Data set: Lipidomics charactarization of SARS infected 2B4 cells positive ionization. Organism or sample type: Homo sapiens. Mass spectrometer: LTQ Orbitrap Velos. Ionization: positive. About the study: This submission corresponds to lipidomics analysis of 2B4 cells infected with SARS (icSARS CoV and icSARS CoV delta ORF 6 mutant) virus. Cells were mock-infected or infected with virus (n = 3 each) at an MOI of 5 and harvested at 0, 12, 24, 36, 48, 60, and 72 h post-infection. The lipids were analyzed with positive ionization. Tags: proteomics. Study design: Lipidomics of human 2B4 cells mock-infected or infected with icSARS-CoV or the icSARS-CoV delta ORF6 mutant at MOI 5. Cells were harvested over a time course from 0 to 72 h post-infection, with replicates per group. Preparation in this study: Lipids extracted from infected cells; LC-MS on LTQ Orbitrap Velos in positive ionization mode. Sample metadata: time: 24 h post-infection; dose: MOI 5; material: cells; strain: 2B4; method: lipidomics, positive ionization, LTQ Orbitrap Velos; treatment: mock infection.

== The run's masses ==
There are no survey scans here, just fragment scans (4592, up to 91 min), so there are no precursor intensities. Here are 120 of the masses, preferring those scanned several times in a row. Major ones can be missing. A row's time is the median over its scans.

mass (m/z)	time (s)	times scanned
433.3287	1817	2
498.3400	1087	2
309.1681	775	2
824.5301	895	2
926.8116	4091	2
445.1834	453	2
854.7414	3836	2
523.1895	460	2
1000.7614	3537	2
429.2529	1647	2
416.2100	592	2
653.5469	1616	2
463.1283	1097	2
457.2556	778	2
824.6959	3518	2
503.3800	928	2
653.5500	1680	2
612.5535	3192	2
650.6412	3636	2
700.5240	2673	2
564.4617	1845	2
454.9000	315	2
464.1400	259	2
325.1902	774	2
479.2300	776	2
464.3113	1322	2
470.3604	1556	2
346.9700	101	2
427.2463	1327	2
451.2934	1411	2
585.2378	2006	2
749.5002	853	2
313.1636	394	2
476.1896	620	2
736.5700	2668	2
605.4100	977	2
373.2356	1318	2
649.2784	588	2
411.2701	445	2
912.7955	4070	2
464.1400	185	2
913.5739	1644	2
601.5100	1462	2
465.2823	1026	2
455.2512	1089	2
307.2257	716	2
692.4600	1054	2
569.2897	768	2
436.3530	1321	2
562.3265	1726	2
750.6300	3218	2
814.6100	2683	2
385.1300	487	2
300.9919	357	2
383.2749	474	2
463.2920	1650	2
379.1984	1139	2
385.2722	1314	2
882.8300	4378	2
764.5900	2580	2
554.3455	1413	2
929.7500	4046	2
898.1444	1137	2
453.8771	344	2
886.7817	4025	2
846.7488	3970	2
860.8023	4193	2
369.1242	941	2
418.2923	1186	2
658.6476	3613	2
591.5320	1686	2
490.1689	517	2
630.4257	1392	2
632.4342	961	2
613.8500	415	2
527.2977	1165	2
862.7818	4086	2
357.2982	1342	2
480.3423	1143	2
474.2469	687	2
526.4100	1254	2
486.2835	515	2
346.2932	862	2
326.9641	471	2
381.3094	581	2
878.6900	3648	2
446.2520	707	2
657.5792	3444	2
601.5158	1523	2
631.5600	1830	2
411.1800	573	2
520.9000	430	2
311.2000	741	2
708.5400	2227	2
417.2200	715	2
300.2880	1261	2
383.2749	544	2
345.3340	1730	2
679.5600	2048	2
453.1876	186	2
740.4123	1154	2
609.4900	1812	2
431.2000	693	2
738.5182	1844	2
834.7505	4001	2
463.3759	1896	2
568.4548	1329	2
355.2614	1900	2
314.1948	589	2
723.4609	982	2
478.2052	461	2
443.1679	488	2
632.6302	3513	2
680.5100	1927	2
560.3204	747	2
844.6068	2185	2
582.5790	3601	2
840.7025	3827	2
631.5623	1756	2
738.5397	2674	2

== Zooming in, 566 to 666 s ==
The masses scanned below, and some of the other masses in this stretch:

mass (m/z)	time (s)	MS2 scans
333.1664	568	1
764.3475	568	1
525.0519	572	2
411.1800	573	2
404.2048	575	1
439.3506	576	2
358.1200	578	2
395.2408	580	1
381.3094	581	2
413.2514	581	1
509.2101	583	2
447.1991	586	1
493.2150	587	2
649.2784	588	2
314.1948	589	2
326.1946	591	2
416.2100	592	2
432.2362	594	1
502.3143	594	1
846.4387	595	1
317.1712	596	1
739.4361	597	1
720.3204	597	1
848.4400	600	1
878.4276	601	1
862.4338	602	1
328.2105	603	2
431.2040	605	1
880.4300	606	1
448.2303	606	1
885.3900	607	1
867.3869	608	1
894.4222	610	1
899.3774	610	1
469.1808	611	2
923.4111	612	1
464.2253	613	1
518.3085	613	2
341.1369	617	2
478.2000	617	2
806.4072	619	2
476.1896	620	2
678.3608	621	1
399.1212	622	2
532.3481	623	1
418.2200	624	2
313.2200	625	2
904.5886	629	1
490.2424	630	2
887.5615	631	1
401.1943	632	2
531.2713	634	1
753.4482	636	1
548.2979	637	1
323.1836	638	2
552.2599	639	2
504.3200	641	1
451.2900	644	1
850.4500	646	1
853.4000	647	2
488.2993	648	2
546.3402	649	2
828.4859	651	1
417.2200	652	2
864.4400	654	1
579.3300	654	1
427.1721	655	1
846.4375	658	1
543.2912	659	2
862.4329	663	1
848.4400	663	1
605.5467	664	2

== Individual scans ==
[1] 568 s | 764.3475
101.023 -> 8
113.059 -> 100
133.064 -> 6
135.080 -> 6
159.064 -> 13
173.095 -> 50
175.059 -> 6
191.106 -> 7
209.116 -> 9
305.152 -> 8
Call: Likely formula C38H50O15 ([M+NH4]+, ion C38H54NO15+). Confidence 0.73.
Peaks: 101.023: C4H5O3+; 113.059: C6H9O2+; 133.064: C9H9O+; 135.080: C9H11O+; 159.064: C7H11O4+; 173.095: C12H13O+; 175.059: C7H11O5+; 191.106: C12H15O2+; 209.116: C12H17O3+; 305.152: C21H21O2+

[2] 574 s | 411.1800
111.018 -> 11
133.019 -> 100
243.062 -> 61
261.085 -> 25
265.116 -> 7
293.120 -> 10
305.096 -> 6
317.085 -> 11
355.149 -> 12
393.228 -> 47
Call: Ion formula probably C24H27O6+. This scan alone may not settle the call. Some main peaks are unassigned, so the spectrum may be mixed.

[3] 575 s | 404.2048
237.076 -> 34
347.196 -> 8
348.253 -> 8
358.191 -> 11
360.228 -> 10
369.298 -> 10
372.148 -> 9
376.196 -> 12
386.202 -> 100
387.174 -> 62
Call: Ion formula probably C22H30NO6+. This scan alone may not settle the call.

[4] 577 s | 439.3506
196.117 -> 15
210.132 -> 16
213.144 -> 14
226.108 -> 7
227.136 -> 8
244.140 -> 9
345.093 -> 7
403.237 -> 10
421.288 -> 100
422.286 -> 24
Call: Ion formula probably C25H47N2O4+. This scan alone may not settle the call. Some main peaks are unassigned, so the spectrum may be mixed.

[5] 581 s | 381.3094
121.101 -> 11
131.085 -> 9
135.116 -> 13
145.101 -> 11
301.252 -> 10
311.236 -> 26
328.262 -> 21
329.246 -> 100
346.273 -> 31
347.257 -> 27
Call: Ranked ion formulas (unconfirmed): C22H41N2O3+, score 0.16. Precursor loses H2O + NH3 to 346.273. Fragments with one fitting formula: 145.101 C11H13+, 135.116 C10H15+, 131.085 C10H11+, 121.101 C9H13+.

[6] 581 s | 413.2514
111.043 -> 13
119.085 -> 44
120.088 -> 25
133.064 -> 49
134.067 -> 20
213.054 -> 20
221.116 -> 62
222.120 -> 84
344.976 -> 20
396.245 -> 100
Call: Ion formula probably C22H37O7+. This scan alone may not settle the call. Some main peaks are unassigned, so the spectrum may be mixed.

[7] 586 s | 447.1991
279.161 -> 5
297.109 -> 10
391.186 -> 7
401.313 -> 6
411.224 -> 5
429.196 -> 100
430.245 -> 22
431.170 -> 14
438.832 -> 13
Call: Ion formula probably C24H31O8+. Some main peaks are unassigned, so the spectrum may be mixed.

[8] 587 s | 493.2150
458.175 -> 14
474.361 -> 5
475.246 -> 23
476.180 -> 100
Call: Ion formula probably C24H33N2O9+. This scan alone may not settle the call.

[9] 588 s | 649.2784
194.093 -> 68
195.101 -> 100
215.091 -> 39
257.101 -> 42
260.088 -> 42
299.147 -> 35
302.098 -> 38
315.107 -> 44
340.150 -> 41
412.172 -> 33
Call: Ranked ion formulas (unconfirmed): C28H45N2O15+, score 0.10.

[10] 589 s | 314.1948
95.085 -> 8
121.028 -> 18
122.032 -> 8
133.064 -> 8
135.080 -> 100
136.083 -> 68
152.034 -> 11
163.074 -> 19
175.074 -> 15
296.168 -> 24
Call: Ion formula probably C16H28NO5+. This spectrum alone may not be enough to confirm it. Confidence 0.58.
Peaks: 95.085: C7H11+; 121.028: C7H5O2+; 133.064: C9H9O+; 135.080: C9H11O+ (C7H17NO4 lost); 152.034: C7H6NO3+; 163.074: C10H11O2+

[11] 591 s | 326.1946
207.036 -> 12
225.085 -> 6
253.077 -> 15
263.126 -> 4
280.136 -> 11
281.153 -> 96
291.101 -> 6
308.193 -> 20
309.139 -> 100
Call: Ion formula C17H28NO5+; adduct and structure open. This scan alone may not settle the call. Some main peaks are unassigned, so the spectrum may be mixed.

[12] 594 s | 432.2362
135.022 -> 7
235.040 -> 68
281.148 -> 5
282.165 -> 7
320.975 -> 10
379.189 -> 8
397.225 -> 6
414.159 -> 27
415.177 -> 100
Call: Ion formula probably C24H34NO6+. This scan alone may not settle the call. Some main peaks are unassigned, so the spectrum may be mixed.

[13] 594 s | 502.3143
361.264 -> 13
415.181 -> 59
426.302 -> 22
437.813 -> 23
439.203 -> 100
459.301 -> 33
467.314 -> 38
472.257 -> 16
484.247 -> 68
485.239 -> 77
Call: Ion formula C29H44NO6+; adduct and structure open. This scan alone may not settle the call. Some main peaks are unassigned, so the spectrum may be mixed.

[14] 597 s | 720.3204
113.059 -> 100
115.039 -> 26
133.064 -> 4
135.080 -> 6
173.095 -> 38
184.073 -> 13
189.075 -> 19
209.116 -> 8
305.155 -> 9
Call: Fragments with one fitting formula: 135.080 C9H11O+, 115.039 C5H7O3+, 113.059 C6H9O2+.

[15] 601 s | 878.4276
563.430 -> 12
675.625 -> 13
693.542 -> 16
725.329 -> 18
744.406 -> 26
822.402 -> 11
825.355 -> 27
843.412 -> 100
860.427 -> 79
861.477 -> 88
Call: Ion formula probably C48H64NO14+. Another ion of the same compound would help confirm this.

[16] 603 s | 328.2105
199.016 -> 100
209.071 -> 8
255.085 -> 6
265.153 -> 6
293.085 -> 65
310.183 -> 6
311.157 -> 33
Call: Ion formula C17H30NO5+; adduct and structure open. This scan alone may not settle the call. Some main peaks are unassigned, so the spectrum may be mixed.

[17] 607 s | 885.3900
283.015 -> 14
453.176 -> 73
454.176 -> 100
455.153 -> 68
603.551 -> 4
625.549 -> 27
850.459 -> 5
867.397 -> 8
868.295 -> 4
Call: Ion formula probably C48H60NaO14+. The selected precursor is its M+2 isotope peak. Confidence 0.58.

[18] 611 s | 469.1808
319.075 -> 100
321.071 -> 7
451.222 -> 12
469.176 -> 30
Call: Ion formula probably C24H30NaO8+. This scan alone may not settle the call. Some main peaks are unassigned, so the spectrum may be mixed.

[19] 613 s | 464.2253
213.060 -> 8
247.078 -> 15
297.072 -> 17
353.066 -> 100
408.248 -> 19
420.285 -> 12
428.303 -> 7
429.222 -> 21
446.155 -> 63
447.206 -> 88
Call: Ion formula probably C24H34NO8+. Another ion of the same compound would help confirm this. Some main peaks are unassigned, so the spectrum may be mixed.

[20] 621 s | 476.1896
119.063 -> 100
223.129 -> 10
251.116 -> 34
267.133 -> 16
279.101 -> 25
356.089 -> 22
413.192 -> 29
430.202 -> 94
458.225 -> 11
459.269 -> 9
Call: Ion formula probably C24H30NO9+. This scan alone may not settle the call.

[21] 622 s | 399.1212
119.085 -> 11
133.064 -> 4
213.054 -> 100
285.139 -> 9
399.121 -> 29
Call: Ion formula probably C25H19O5+. Confidence 0.66. Class: Benzene and substituted derivatives.
Peaks: 119.085: C9H11+; 133.064: C9H9O+; 213.054: C13H9O3+ (C12H10O2 lost); 399.121: precursor
Candidates for C25H18O5 [M+H]+, with the chance of each: 0.24 bis[4-(4-hydroxyphenoxy)phenyl]methanone, O=C(c1ccc(Oc2ccc(O)cc2)cc1)c1ccc(Oc2ccc(O)cc2)cc1; 0.09 bis[4-hydroxy-2-(4-hydroxyphenyl)phenyl]methanone, O=C(c1ccc(O)cc1-c1ccc(O)cc1)c1ccc(O)cc1-c1ccc(O)cc1; 0.07 bis[4-(3-hydroxyphenoxy)phenyl]methanone, O=C(c1ccc(Oc2cccc(O)c2)cc1)c1ccc(Oc2cccc(O)c2)cc1; 0.05 bis[4-(2-hydroxyphenoxy)phenyl]methanone, O=C(c1ccc(Oc2ccccc2O)cc1)c1ccc(Oc2ccccc2O)cc1; 0.04 bis[3-hydroxy-2-(4-hydroxyphenyl)phenyl]methanone, O=C(c1cccc(O)c1-c1ccc(O)cc1)c1cccc(O)c1-c1ccc(O)cc1; 0.51 not listed

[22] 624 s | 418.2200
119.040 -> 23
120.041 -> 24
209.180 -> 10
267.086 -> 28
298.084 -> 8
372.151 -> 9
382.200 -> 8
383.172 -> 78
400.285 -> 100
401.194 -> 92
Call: Ion formula probably C23H32NO6+.

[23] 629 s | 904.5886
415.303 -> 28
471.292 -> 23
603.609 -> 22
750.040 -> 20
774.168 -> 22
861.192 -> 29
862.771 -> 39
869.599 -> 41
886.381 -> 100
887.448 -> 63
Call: Ion formula probably C47H87NO13P+. This scan alone may not settle the call. Some main peaks are unassigned, so the spectrum may be mixed.

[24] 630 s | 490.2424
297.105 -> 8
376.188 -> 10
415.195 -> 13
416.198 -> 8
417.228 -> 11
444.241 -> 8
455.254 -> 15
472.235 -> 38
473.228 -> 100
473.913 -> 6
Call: Ion formula probably C27H32N5O4+. Some main peaks are unassigned, so the spectrum may be mixed.

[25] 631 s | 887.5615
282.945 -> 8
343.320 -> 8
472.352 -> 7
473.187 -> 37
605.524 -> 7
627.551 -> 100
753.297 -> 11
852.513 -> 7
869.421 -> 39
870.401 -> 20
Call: Likely the lipid PI 38:4 (C47H83O13P, [M+H]+). This scan alone may not settle the call. Confidence 0.70.
Peaks: 343.320: C21H43O3+; 605.524: C35H74O5P+

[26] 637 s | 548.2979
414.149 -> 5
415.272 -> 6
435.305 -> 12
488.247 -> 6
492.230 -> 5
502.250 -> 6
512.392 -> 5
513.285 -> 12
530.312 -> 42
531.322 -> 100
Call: Ion formula probably C33H42NO6+. This scan alone may not settle the call. Some main peaks are unassigned, so the spectrum may be mixed.

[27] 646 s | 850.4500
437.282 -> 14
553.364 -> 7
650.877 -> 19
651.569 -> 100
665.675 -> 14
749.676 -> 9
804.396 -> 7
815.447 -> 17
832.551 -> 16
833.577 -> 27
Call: Ion formula probably C42H69NNaO15+. This scan alone may not settle the call. Some main peaks are unassigned, so the spectrum may be mixed.

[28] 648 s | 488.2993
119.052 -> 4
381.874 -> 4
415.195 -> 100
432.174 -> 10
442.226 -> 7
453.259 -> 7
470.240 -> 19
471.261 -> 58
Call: Ion formula probably C28H42NO6+. This scan alone may not settle the call.

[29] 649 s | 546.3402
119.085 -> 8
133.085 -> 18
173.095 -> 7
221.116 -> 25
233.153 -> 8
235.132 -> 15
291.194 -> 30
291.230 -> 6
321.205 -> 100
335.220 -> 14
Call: Ranked ion formulas (unconfirmed): C31H48NO7+, score 0.85. Assuming C31H48NO7+: peaks explained: 335.220 C20H31O4+, 321.205 C19H29O4+, 291.230 C19H31O2+, 291.194 C18H27O3+, 235.132 C14H19O3+, 233.153 C15H21O2+, 221.116 C13H17O3+, 173.095 C12H13O+, 119.085 C9H11+.

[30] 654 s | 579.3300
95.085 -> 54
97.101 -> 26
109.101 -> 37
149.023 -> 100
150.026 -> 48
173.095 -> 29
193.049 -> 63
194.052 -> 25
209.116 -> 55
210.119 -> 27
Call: Fragments with one fitting formula: 109.101 C8H13+, 97.101 C7H13+, 95.085 C7H11+.

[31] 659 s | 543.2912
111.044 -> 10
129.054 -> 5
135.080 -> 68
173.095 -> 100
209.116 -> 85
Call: Ion formula probably C31H43O8+. Confidence 0.70.
Peaks: 111.044: C6H7O2+; 129.054: C6H9O3+; 135.080: C9H11O+; 173.095: C12H13O+; 209.116: C12H17O3+

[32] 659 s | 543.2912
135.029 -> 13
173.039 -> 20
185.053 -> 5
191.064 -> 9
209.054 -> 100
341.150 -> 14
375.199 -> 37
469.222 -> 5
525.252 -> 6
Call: Ion formula probably C31H43O8+. This scan alone may not settle the call. Some main peaks are unassigned, so the spectrum may be mixed.

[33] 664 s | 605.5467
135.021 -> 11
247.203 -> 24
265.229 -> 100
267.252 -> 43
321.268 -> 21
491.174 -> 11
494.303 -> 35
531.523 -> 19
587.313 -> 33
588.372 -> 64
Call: Ion formula C39H73O4+; adduct and structure open. This scan alone may not settle the call. Some main peaks are unassigned, so the spectrum may be mixed.

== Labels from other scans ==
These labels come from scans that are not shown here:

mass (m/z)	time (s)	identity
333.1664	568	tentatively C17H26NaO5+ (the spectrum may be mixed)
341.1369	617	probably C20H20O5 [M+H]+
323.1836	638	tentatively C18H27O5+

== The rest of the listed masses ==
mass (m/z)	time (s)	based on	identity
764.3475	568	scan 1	probably C38H50O15 [M+NH4]+
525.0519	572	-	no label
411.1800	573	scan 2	tentatively C24H27O6+ (the spectrum may be mixed)
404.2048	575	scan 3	tentatively C22H30NO6+
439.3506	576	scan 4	tentatively C25H47N2O4+ (the spectrum may be mixed)
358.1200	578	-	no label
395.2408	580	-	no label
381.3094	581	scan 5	no label
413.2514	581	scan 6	tentatively C22H37O7+ (the spectrum may be mixed)
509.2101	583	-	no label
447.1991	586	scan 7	tentatively C24H31O8+ (the spectrum may be mixed)
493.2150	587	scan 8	tentatively C24H33N2O9+
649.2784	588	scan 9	no label
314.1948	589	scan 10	tentatively C16H28NO5+
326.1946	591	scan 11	probably C17H28NO5+ (the spectrum may be mixed)
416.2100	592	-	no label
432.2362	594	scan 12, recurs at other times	tentatively C24H34NO6+ (the spectrum may be mixed) (perhaps background, or a peak's tail)
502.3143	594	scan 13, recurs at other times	probably C29H44NO6+ (the spectrum may be mixed) (perhaps background, or a peak's tail)
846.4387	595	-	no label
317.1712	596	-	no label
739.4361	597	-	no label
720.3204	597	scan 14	no label
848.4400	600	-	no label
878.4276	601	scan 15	tentatively C48H64NO14+
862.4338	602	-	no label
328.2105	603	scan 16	probably C17H30NO5+ (the spectrum may be mixed)
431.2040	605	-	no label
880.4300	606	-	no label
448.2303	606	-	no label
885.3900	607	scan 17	perhaps an isotope peak of C48H60NaO14+
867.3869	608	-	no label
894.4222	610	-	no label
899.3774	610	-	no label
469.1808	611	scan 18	tentatively C24H30NaO8+ (the spectrum may be mixed)
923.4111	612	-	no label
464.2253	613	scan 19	tentatively C24H34NO8+ (the spectrum may be mixed)
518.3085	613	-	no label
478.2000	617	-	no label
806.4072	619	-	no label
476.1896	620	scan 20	tentatively C24H30NO9+
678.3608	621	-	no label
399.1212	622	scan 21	tentatively C25H19O5+
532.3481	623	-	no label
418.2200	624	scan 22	tentatively C23H32NO6+
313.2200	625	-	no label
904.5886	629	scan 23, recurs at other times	tentatively C47H87NO13P+ (the spectrum may be mixed) (perhaps background, or a peak's tail)
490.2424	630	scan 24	tentatively C27H32N5O4+ (the spectrum may be mixed)
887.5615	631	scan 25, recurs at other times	likely PI 38:4, C47H83O13P [M+H]+ (perhaps background, or a peak's tail)
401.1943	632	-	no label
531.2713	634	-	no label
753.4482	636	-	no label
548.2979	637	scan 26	tentatively C33H42NO6+ (the spectrum may be mixed)
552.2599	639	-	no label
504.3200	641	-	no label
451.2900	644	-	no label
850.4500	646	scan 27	tentatively C42H69NNaO15+ (the spectrum may be mixed)
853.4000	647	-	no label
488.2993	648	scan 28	tentatively C28H42NO6+
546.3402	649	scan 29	no label
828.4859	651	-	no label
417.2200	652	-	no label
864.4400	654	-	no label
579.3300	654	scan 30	no label
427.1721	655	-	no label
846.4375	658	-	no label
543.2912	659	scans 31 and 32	tentatively C31H43O8+
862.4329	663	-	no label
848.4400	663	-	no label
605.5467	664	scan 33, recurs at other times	probably C39H73O4+ (the spectrum may be mixed) (perhaps background, or a peak's tail)